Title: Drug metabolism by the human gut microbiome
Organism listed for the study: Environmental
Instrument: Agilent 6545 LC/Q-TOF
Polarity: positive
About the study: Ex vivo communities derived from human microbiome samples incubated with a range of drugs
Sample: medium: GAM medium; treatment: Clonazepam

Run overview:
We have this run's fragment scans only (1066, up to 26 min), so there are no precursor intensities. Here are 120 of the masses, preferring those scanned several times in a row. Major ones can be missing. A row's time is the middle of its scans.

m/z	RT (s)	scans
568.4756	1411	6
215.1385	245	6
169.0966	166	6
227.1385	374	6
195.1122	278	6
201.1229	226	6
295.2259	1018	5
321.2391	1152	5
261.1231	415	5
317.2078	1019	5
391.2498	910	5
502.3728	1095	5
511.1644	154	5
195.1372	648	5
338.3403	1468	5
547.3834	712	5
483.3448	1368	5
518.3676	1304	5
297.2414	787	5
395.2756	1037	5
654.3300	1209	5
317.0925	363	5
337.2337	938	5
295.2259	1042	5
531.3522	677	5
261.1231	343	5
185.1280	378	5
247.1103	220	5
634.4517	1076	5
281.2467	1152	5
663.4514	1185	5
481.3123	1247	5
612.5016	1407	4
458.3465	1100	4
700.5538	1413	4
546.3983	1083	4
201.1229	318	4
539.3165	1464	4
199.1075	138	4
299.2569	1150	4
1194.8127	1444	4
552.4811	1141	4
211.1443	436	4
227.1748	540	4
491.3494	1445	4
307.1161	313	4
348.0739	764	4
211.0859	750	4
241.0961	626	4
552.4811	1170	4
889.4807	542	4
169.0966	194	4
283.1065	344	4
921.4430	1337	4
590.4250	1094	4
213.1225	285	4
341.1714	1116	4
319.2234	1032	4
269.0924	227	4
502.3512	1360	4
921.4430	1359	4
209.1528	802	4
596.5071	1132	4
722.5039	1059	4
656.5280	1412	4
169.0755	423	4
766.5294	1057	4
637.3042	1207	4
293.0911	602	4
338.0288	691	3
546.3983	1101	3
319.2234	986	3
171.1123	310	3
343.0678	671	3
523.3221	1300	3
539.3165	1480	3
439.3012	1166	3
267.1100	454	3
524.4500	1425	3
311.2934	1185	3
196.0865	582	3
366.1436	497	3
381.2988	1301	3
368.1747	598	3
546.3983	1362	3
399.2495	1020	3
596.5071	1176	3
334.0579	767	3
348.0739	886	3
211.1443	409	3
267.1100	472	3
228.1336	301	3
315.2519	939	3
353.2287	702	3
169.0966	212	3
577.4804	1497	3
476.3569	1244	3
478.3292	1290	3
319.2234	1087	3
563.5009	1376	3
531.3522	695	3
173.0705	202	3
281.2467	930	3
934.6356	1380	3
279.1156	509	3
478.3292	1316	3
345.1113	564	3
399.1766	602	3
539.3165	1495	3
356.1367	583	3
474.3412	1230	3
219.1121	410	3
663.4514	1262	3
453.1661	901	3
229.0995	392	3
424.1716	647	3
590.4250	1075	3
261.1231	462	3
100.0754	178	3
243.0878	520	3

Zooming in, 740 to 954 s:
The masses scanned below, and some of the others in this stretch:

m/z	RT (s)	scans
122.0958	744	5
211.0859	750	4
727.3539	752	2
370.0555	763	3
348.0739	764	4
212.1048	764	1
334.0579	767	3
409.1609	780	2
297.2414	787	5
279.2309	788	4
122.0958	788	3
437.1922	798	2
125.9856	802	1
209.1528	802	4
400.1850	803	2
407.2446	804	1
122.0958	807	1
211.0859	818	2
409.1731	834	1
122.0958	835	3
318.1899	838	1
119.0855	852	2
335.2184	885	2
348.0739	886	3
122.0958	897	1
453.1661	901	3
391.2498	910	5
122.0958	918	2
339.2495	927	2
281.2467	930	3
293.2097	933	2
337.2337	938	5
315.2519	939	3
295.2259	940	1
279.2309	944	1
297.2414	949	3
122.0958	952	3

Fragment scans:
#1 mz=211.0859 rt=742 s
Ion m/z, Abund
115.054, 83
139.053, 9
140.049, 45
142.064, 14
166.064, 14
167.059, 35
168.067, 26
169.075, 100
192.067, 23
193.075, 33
Likely formula C13H10N2O ([M+H]+, ion C13H11N2O+). Confidence 0.89.
Fragment ions:
193.075 C13H9N2+ (loss of H2O)
169.075 C11H9N2+ (loss of C2H2O)
167.059 C11H7N2+ (loss of C2H4O)
166.064 C12H8N+ (loss of CH3NO)
142.064 C10H8N+ (loss of C3H3NO)
140.049 C10H6N+ (loss of C3H5NO)
139.053 C11H7+ (loss of C2H4N2O)
115.054 C9H7+ (loss of C4H4N2O)

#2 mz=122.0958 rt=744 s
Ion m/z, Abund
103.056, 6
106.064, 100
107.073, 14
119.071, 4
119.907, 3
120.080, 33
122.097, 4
[M+H]+ of C8H11N; a weak lead is N,N-Dimethylaniline, CN(C)c1ccccc1 or something close to it. Confidence 0.57.
Fragment ions:
122.097 C8H12N+ (precursor)
106.064 C7H8N+ (loss of CH4)
Ranked candidates for C8H11N [M+H]+:
N,N-Dimethylaniline, CN(C)c1ccccc1: 0.33
2,4,6-Trimethylpyridine, Cc1cc(C)nc(C)c1: 0.05
none of these: 0.62

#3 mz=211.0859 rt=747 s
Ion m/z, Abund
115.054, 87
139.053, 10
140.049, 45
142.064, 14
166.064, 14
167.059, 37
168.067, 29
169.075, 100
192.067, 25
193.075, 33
Likely formula C13H10N2O ([M+H]+, ion C13H11N2O+). Confidence 0.89.
Fragment ions:
193.075 C13H9N2+ (loss of H2O)
169.075 C11H9N2+ (loss of C2H2O)
167.059 C11H7N2+ (loss of C2H4O)
166.064 C12H8N+ (loss of CH3NO)
142.064 C10H8N+ (loss of C3H3NO)
140.049 C10H6N+ (loss of C3H5NO)
139.053 C11H7+ (loss of C2H4N2O)
115.054 C9H7+ (loss of C4H4N2O)

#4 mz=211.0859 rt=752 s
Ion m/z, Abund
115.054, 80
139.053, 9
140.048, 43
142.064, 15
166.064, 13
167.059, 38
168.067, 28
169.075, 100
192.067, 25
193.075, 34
Likely formula C13H10N2O ([M+H]+, ion C13H11N2O+). Confidence 0.89.
Fragment ions:
193.075 C13H9N2+ (loss of H2O)
169.075 C11H9N2+ (loss of C2H2O)
167.059 C11H7N2+ (loss of C2H4O)
166.064 C12H8N+ (loss of CH3NO)
142.064 C10H8N+ (loss of C3H3NO)
140.048 C10H6N+ (loss of C3H5NO)
139.053 C11H7+ (loss of C2H4N2O)
115.054 C9H7+ (loss of C4H4N2O)

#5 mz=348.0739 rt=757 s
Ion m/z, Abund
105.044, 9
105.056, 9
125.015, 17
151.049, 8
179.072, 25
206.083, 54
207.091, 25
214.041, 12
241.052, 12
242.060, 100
Likely formula C16H14ClN3O4 ([M+H]+, ion C16H15ClN3O4+). Confidence 0.98. Class: Benzene and substituted derivatives.
Fragment ions:
241.052 C14H10ClN2+
207.091 C14H11N2+
151.049 C7H7N2O2+
125.015 C7H6Cl+
105.044 C6H5N2+

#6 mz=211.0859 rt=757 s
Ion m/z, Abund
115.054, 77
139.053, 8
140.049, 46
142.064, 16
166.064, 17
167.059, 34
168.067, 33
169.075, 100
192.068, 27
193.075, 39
Likely formula C13H10N2O ([M+H]+, ion C13H11N2O+). Confidence 0.89.
Fragment ions:
193.075 C13H9N2+ (loss of H2O)
169.075 C11H9N2+ (loss of C2H2O)
167.059 C11H7N2+ (loss of C2H4O)
166.064 C12H8N+ (loss of CH3NO)
142.064 C10H8N+ (loss of C3H3NO)
140.049 C10H6N+ (loss of C3H5NO)
139.053 C11H7+ (loss of C2H4N2O)
115.054 C9H7+ (loss of C4H4N2O)

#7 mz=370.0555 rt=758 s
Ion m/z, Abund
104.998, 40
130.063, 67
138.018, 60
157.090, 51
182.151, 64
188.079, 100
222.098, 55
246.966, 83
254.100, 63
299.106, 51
Comes out with scan 5, and the two masses fit one molecule, C16H14ClN3O4, as [M+H]+ there and [M+Na]+ here. The ion is then C16H14ClN3NaO4+.
Fragment ions:
222.098 C12H13N3Na+
188.079 C8H11N3NaO+
138.018 C6H4NO3+

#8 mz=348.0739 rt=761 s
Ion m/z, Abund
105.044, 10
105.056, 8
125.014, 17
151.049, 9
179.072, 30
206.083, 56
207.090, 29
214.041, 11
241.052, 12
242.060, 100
Likely formula C16H14ClN3O4 ([M+H]+, ion C16H15ClN3O4+). Confidence 0.98. Class: Benzene and substituted derivatives.
Fragment ions:
241.052 C14H10ClN2+
207.090 C14H11N2+
151.049 C7H7N2O2+
125.014 C7H6Cl+
105.056 C4H9O3+
105.044 C6H5N2+

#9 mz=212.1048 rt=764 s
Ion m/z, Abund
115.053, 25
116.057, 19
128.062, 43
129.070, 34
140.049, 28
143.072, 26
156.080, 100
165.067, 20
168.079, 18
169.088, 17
By mass alone: 156.080 C11H10N+, 129.070 C10H9+. No formula scored well. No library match.

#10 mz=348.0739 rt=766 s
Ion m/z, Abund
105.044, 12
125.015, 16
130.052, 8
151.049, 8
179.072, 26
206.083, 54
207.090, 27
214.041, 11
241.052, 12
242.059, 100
Likely formula C16H14ClN3O4 ([M+H]+, ion C16H15ClN3O4+). Confidence 0.98. Class: Benzene and substituted derivatives.
Fragment ions:
241.052 C14H10ClN2+
207.090 C14H11N2+
151.049 C7H7N2O2+
125.015 C7H6Cl+
105.044 C6H5N2+

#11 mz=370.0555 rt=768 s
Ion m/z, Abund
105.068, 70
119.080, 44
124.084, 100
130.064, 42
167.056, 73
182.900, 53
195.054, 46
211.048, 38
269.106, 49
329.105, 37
Elutes with scan 5, and the two masses fit one molecule, C16H14ClN3O4, as [M+H]+ there and [M+Na]+ here. The ion is then C16H14ClN3NaO4+.

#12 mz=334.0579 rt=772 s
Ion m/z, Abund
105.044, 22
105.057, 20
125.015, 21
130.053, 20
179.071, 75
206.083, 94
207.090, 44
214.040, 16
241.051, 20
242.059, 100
Likely formula C15H12ClN3O4 ([M+H]+, ion C15H13ClN3O4+). Confidence 0.82.
Fragment ions:
241.051 C14H10ClN2+ (loss of CH3NO4)
207.090 C14H11N2+
179.071 C10H11O3+
125.015 C7H6Cl+
105.044 C6H5N2+
Ranked candidates for C15H12ClN3O4 [M+H]+:
Nc1ccc([N+](=O)[O-])cc1C(=NCC(=O)O)c1ccccc1Cl: 0.17
none of these: 0.83

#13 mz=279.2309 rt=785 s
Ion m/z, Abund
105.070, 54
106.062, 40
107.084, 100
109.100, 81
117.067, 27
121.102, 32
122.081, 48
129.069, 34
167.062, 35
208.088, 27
Best ion formula, uncertain: C18H31O2+. Some main peaks are unassigned, so the spectrum may be mixed.

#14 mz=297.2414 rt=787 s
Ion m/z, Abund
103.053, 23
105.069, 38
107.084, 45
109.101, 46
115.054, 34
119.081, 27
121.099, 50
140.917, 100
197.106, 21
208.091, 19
Best ion formula, uncertain: C18H33O3+. Some main peaks are unassigned, so the spectrum may be mixed.

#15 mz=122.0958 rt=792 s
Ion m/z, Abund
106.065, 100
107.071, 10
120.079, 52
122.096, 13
Likely formula C8H11N ([M+H]+, ion C8H12N+). Confidence 0.98. Class: Pyridines and derivatives.
Fragment ions:
122.096 C8H12N+ (precursor)
106.065 C7H8N+ (loss of CH4)
Ranked candidates for C8H11N [M+H]+:
2,4,6-Trimethylpyridine, Cc1cc(C)nc(C)c1: 0.12
2,4,5-trimethylpyridine, Cc1cc(C)c(C)cn1: 0.03
2,3,6-trimethylpyridine, Cc1ccc(C)c(C)n1: 0.03
2,3,4-trimethylpyridine, Cc1ccnc(C)c1C: 0.03
2,3,5-Trimethylpyridine, Cc1cnc(C)c(C)c1: 0.03
none of these: 0.76

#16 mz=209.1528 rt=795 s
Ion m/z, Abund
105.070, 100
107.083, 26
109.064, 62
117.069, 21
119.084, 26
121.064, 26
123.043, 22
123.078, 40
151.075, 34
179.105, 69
Likely formula C13H20O2 ([M+H]+, ion C13H21O2+). Confidence 0.95.
Fragment ions:
179.105 C11H15O2+ (loss of C2H6)
151.075 C9H11O2+ (loss of C4H10)
123.043 C7H7O2+ (loss of C6H14)
121.064 C8H9O+ (loss of C5H12O)
119.084 C9H11+ (loss of C4H10O2)
109.064 C7H9O+
105.070 C8H9+

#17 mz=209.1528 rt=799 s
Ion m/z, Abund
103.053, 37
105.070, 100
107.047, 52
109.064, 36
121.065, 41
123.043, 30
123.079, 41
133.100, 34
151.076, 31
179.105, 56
Likely formula C13H20O2 ([M+H]+, ion C13H21O2+). Confidence 0.95.
Fragment ions:
179.105 C11H15O2+ (loss of C2H6)
151.076 C9H11O2+ (loss of C4H10)
133.100 C10H13+ (loss of C3H8O2)
123.079 C8H11O+ (loss of C5H10O)
123.043 C7H7O2+ (loss of C6H14)
121.065 C8H9O+ (loss of C5H12O)
109.064 C7H9O+
107.047 C7H7O+
105.070 C8H9+
103.053 C8H7+

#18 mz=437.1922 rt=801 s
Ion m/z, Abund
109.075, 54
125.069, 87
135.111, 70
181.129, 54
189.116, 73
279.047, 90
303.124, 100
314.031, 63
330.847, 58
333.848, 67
By mass alone: 135.111 C5H15N2O2+. No formula scored well. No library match.

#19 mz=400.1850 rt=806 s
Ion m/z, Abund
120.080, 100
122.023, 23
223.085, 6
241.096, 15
Candidate ion formulas, none certain: C21H26N3O5+, score 0.12. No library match.

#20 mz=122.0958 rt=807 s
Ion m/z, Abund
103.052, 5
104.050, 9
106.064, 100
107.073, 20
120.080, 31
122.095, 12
[M+H]+ of C8H11N; a weak lead is N,N-Dimethylaniline, CN(C)c1ccccc1 or something close to it. Confidence 0.57. Class: Pyridines and derivatives.
Fragment ions:
122.095 C8H12N+ (precursor)
106.064 C7H8N+ (loss of CH4)
Ranked candidates for C8H11N [M+H]+:
N,N-Dimethylaniline, CN(C)c1ccccc1: 0.34
2,4,6-Trimethylpyridine, Cc1cc(C)nc(C)c1: 0.05
none of these: 0.61

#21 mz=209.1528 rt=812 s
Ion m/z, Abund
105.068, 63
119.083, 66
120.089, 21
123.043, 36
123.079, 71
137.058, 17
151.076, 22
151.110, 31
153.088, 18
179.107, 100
The ion is C13H21O2+. Confidence 0.93.
Fragment ions:
179.107 C11H15O2+ (loss of C2H6)
151.110 C10H15O+ (loss of C3H6O)
151.076 C9H11O2+ (loss of C4H10)
137.058 C8H9O2+ (loss of C5H12)
123.079 C8H11O+ (loss of C5H10O)
123.043 C7H7O2+ (loss of C6H14)
Ranked candidates for C13H20O2 [M+H]+:
(2-(1-Propoxyethoxy)ethyl)benzene, CCCOC(C)OCCc1ccccc1: 0.20
2,4,4-Trimethyl-3-(3-oxobutyl)cyclohex-2-enone, CC(=O)CCC1=C(C)C(=O)CCC1(C)C: 0.05
none of these: 0.75

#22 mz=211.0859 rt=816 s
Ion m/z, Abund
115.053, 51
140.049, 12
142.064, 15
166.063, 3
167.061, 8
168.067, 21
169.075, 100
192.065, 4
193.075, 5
Likely formula C13H10N2O ([M+H]+, ion C13H11N2O+). Confidence 0.89.
Fragment ions:
193.075 C13H9N2+ (loss of H2O)
169.075 C11H9N2+ (loss of C2H2O)
167.061 C11H7N2+ (loss of C2H4O)
142.064 C10H8N+ (loss of C3H3NO)
140.049 C10H6N+ (loss of C3H5NO)
115.053 C9H7+ (loss of C4H4N2O)

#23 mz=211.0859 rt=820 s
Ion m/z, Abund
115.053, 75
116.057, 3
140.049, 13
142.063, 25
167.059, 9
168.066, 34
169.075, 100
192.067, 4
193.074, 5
Likely formula C13H10N2O ([M+H]+, ion C13H11N2O+). Confidence 0.88.
Fragment ions:
193.074 C13H9N2+ (loss of H2O)
169.075 C11H9N2+ (loss of C2H2O)
167.059 C11H7N2+ (loss of C2H4O)
142.063 C10H8N+ (loss of C3H3NO)
140.049 C10H6N+ (loss of C3H5NO)
115.053 C9H7+ (loss of C4H4N2O)

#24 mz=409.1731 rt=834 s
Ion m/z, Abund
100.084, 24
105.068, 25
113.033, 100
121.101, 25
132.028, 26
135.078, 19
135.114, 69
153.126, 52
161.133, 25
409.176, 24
By mass alone: 161.133 C12H17+, 121.101 C9H13+, 113.033 C4H5N2O2+. No formula scored well. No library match.

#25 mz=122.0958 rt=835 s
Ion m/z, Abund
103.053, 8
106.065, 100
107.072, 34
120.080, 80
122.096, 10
[M+H]+ of C8H11N; a weak lead is N,N-Dimethylaniline, CN(C)c1ccccc1 or something close to it. Confidence 0.58. Class: Pyridines and derivatives.
Fragment ions:
122.096 C8H12N+ (precursor)
106.065 C7H8N+ (loss of CH4)
Ranked candidates for C8H11N [M+H]+:
N,N-Dimethylaniline, CN(C)c1ccccc1: 0.34
2,4,6-Trimethylpyridine, Cc1cc(C)nc(C)c1: 0.05
none of these: 0.61

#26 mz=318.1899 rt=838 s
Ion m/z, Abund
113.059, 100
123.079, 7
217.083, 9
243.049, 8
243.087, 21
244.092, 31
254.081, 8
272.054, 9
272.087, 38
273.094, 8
Likely formula C15H24O6 ([M+NH4]+, ion C15H28NO6+). Confidence 0.70.
Fragment ions:
123.079 C8H11O+
113.059 C6H9O2+
Ranked candidates for C15H24O6 [M+NH4]+:
2-[2-(2-prop-2-enoyloxypropoxy)propoxy]propyl prop-2-enoate, C=CC(=O)OCC(C)OCC(C)OCC(C)OC(=O)C=C: 0.06
C=C(C)C(=O)OCCOCCCOCCOC(=O)C(=C)C: 0.04
none of these: 0.90

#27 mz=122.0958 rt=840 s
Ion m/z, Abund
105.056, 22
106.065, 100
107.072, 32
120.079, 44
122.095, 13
Likely formula C8H11N ([M+H]+, ion C8H12N+). Confidence 0.97. Class: Pyridines and derivatives.
Fragment ions:
122.095 C8H12N+ (precursor)
106.065 C7H8N+ (loss of CH4)
Ranked candidates for C8H11N [M+H]+:
2,4,6-Trimethylpyridine, Cc1cc(C)nc(C)c1: 0.12
2,4,5-trimethylpyridine, Cc1cc(C)c(C)cn1: 0.03
2,3,6-trimethylpyridine, Cc1ccc(C)c(C)n1: 0.03
2,3,4-trimethylpyridine, Cc1ccnc(C)c1C: 0.03
2,3,5-Trimethylpyridine, Cc1cnc(C)c(C)c1: 0.03
none of these: 0.76

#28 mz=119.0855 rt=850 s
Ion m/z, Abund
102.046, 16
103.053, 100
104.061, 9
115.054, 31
The ion is C9H11+. Confidence 0.99.
Fragment ions:
103.053 C8H7+ (loss of CH4)

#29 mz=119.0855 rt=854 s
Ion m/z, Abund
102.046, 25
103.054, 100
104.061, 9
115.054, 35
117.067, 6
The ion is C9H11+. Confidence 0.99.
Fragment ions:
103.054 C8H7+ (loss of CH4)

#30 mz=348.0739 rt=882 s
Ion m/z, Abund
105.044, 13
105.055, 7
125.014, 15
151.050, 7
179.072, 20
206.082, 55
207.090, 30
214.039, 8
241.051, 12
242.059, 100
Likely formula C16H14ClN3O4 ([M+H]+, ion C16H15ClN3O4+). Confidence 0.98. Class: Benzene and substituted derivatives.
Fragment ions:
241.051 C14H10ClN2+
207.090 C14H11N2+
151.050 C7H7N2O2+
125.014 C7H6Cl+
105.055 C4H9O3+
105.044 C6H5N2+

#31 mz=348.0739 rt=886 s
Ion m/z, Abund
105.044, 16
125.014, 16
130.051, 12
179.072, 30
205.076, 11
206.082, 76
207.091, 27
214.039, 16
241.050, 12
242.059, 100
Likely formula C16H14ClN3O4 ([M+H]+, ion C16H15ClN3O4+). Confidence 0.98. Class: Benzene and substituted derivatives.
Fragment ions:
207.091 C14H11N2+
125.014 C7H6Cl+
105.044 C6H5N2+

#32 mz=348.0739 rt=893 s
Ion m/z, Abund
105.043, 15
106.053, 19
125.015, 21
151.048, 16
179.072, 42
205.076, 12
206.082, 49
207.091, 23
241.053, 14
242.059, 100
Likely formula C16H14ClN3O4 ([M+H]+, ion C16H15ClN3O4+). Confidence 0.97. Class: Benzene and substituted derivatives.
Fragment ions:
241.053 C14H10ClN2+
207.091 C14H11N2+
206.082 C11H12NO3+
125.015 C7H6Cl+
105.043 C6H5N2+

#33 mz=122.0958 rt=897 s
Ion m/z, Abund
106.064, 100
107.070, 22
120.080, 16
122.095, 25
[M+H]+ of C8H11N; a weak lead is N,N-Dimethylaniline, CN(C)c1ccccc1 or something close to it. Confidence 0.58. Class: Pyridines and derivatives.
Fragment ions:
122.095 C8H12N+ (precursor)
106.064 C7H8N+ (loss of CH4)
Ranked candidates for C8H11N [M+H]+:
N,N-Dimethylaniline, CN(C)c1ccccc1: 0.29
2,4,6-Trimethylpyridine, Cc1cc(C)nc(C)c1: 0.05
none of these: 0.66

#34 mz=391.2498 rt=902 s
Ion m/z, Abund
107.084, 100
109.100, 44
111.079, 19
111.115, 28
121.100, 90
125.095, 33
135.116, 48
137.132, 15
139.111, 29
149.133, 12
Best ion formula, uncertain: C20H39O5S+. Confidence 0.51.
Fragment ions:
149.133 C11H17+
139.111 C9H15O+
137.132 C10H17+
135.116 C10H15+
125.095 C8H13O+
121.100 C9H13+
111.115 C8H15+
111.079 C7H11O+
109.100 C8H13+
107.084 C8H11+

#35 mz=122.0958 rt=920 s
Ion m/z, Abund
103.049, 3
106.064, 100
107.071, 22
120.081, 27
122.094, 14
[M+H]+ of C8H11N; a weak lead is N,N-Dimethylaniline, CN(C)c1ccccc1 or something close to it. Confidence 0.58.
Fragment ions:
106.064 C7H8N+ (loss of CH4)
Ranked candidates for C8H11N [M+H]+:
N,N-Dimethylaniline, CN(C)c1ccccc1: 0.29
2,4,6-Trimethylpyridine, Cc1cc(C)nc(C)c1: 0.05
none of these: 0.66

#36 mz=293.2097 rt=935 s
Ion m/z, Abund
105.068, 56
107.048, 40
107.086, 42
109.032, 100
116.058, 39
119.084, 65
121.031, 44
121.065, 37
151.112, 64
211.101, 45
By mass alone: 107.086 C8H11+. No formula scored well. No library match.

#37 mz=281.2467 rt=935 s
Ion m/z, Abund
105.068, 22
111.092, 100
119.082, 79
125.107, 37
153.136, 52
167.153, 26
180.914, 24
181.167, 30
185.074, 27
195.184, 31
The ion is C18H33O2+. A better scan would help confirm this.

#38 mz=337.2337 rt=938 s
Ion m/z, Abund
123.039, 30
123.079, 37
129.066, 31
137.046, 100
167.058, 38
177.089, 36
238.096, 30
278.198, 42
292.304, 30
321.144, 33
Best ion formula, uncertain: C18H34NaO4+. Another ion of the same compound would help confirm this. Some main peaks are unassigned, so the spectrum may be mixed.

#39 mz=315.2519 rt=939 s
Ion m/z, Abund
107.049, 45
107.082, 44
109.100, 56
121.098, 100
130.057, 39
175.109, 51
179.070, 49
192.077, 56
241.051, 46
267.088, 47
Best ion formula, uncertain: C18H35O4+. A better scan would help confirm this. Some main peaks are unassigned, so the spectrum may be mixed.

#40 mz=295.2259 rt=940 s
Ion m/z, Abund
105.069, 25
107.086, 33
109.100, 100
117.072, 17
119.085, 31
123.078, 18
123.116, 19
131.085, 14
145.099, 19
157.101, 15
Best ion formula, uncertain: C18H31O3+. Confidence 0.83.
Fragment ions:
157.101 C12H13+
131.085 C10H11+
123.116 C9H15+
119.085 C9H11+
109.100 C8H13+
107.086 C8H11+
105.069 C8H9+
Ranked candidates for C18H30O3 [M+H]+:
juvenile hormone I, CCC(=CCCC(C)=CC(=O)OC)CCC1OC1(C)CC: 0.19
none of these: 0.81

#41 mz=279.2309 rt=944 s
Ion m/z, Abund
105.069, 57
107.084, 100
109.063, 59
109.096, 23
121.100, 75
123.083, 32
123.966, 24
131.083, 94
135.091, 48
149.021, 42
Best ion formula, uncertain: C18H31O2+. Some main peaks are unassigned, so the spectrum may be mixed.

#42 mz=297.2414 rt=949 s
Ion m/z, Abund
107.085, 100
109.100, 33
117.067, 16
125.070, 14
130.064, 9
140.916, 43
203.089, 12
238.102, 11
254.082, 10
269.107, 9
Likely formula C18H32O3 ([M+H]+, ion C18H33O3+). Confidence 0.84.
Fragment ions:
109.100 C8H13+
107.085 C8H11+

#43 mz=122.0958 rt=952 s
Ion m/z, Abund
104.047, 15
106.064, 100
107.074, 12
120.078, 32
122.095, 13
Likely formula C8H11N ([M+H]+, ion C8H12N+). A better scan would help confirm this. Confidence 0.86.
Fragment ions:
122.095 C8H12N+ (precursor)
106.064 C7H8N+ (loss of CH4)
Ranked candidates for C8H11N [M+H]+:
2,4,6-Trimethylpyridine, Cc1cc(C)nc(C)c1: 0.11
N,N-Dimethylaniline, CN(C)c1ccccc1: 0.05
none of these: 0.84

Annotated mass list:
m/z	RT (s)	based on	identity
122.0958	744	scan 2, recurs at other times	tentatively N,N-Dimethylaniline or an isomer, C8H11N [M+H]+, usually a lab contaminant (perhaps background, or a peak's tail)
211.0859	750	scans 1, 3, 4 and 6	probably C13H10N2O [M+H]+
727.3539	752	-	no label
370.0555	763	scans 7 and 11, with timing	probably [M+Na]+ of the molecule that gives 348.0739 (C16H14ClN3O4)
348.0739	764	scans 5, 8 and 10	probably C16H14ClN3O4 [M+H]+
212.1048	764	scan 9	no label
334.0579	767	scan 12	probably C15H12ClN3O4 [M+H]+
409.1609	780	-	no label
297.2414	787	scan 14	tentatively C18H33O3+ (the spectrum may be mixed)
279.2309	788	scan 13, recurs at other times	tentatively C18H31O2+ (the spectrum may be mixed) (perhaps background, or a peak's tail)
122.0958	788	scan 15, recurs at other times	probably C8H11N [M+H]+ (perhaps background, or a peak's tail)
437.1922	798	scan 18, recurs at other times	no label (perhaps background, or a peak's tail)
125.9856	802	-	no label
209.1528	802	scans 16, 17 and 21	probably C13H20O2 [M+H]+
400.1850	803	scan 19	no label
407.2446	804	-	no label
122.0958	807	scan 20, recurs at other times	tentatively N,N-Dimethylaniline or an isomer, C8H11N [M+H]+, usually a lab contaminant (perhaps background, or a peak's tail)
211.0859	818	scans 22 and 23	probably C13H10N2O [M+H]+
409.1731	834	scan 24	no label
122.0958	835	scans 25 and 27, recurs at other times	tentatively N,N-Dimethylaniline or an isomer, C8H11N [M+H]+, usually a lab contaminant (perhaps background, or a peak's tail)
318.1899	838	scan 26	probably C15H24O6 [M+NH4]+
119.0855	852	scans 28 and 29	C9H11+
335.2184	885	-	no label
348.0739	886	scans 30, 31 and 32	probably C16H14ClN3O4 [M+H]+
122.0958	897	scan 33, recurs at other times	tentatively N,N-Dimethylaniline or an isomer, C8H11N [M+H]+, usually a lab contaminant (perhaps background, or a peak's tail)
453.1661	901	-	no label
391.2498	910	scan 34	tentatively C20H39O5S+
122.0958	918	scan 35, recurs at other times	tentatively N,N-Dimethylaniline or an isomer, C8H11N [M+H]+, usually a lab contaminant (perhaps background, or a peak's tail)
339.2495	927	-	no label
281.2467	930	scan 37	probably C18H33O2+
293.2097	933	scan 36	no label
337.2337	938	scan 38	tentatively C18H34NaO4+ (the spectrum may be mixed)
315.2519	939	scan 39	tentatively C18H35O4+ (the spectrum may be mixed)
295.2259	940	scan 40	tentatively C18H31O3+
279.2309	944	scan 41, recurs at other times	tentatively C18H31O2+ (the spectrum may be mixed) (perhaps background, or a peak's tail)
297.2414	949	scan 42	probably C18H32O3 [M+H]+
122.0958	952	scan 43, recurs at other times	probably C8H11N [M+H]+ (perhaps background, or a peak's tail)

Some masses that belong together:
- At 764 s, 2 masses probably come from one molecule, C16H14ClN3O4: 348.0739 [M+H]+ and 370.0555 [M+Na]+.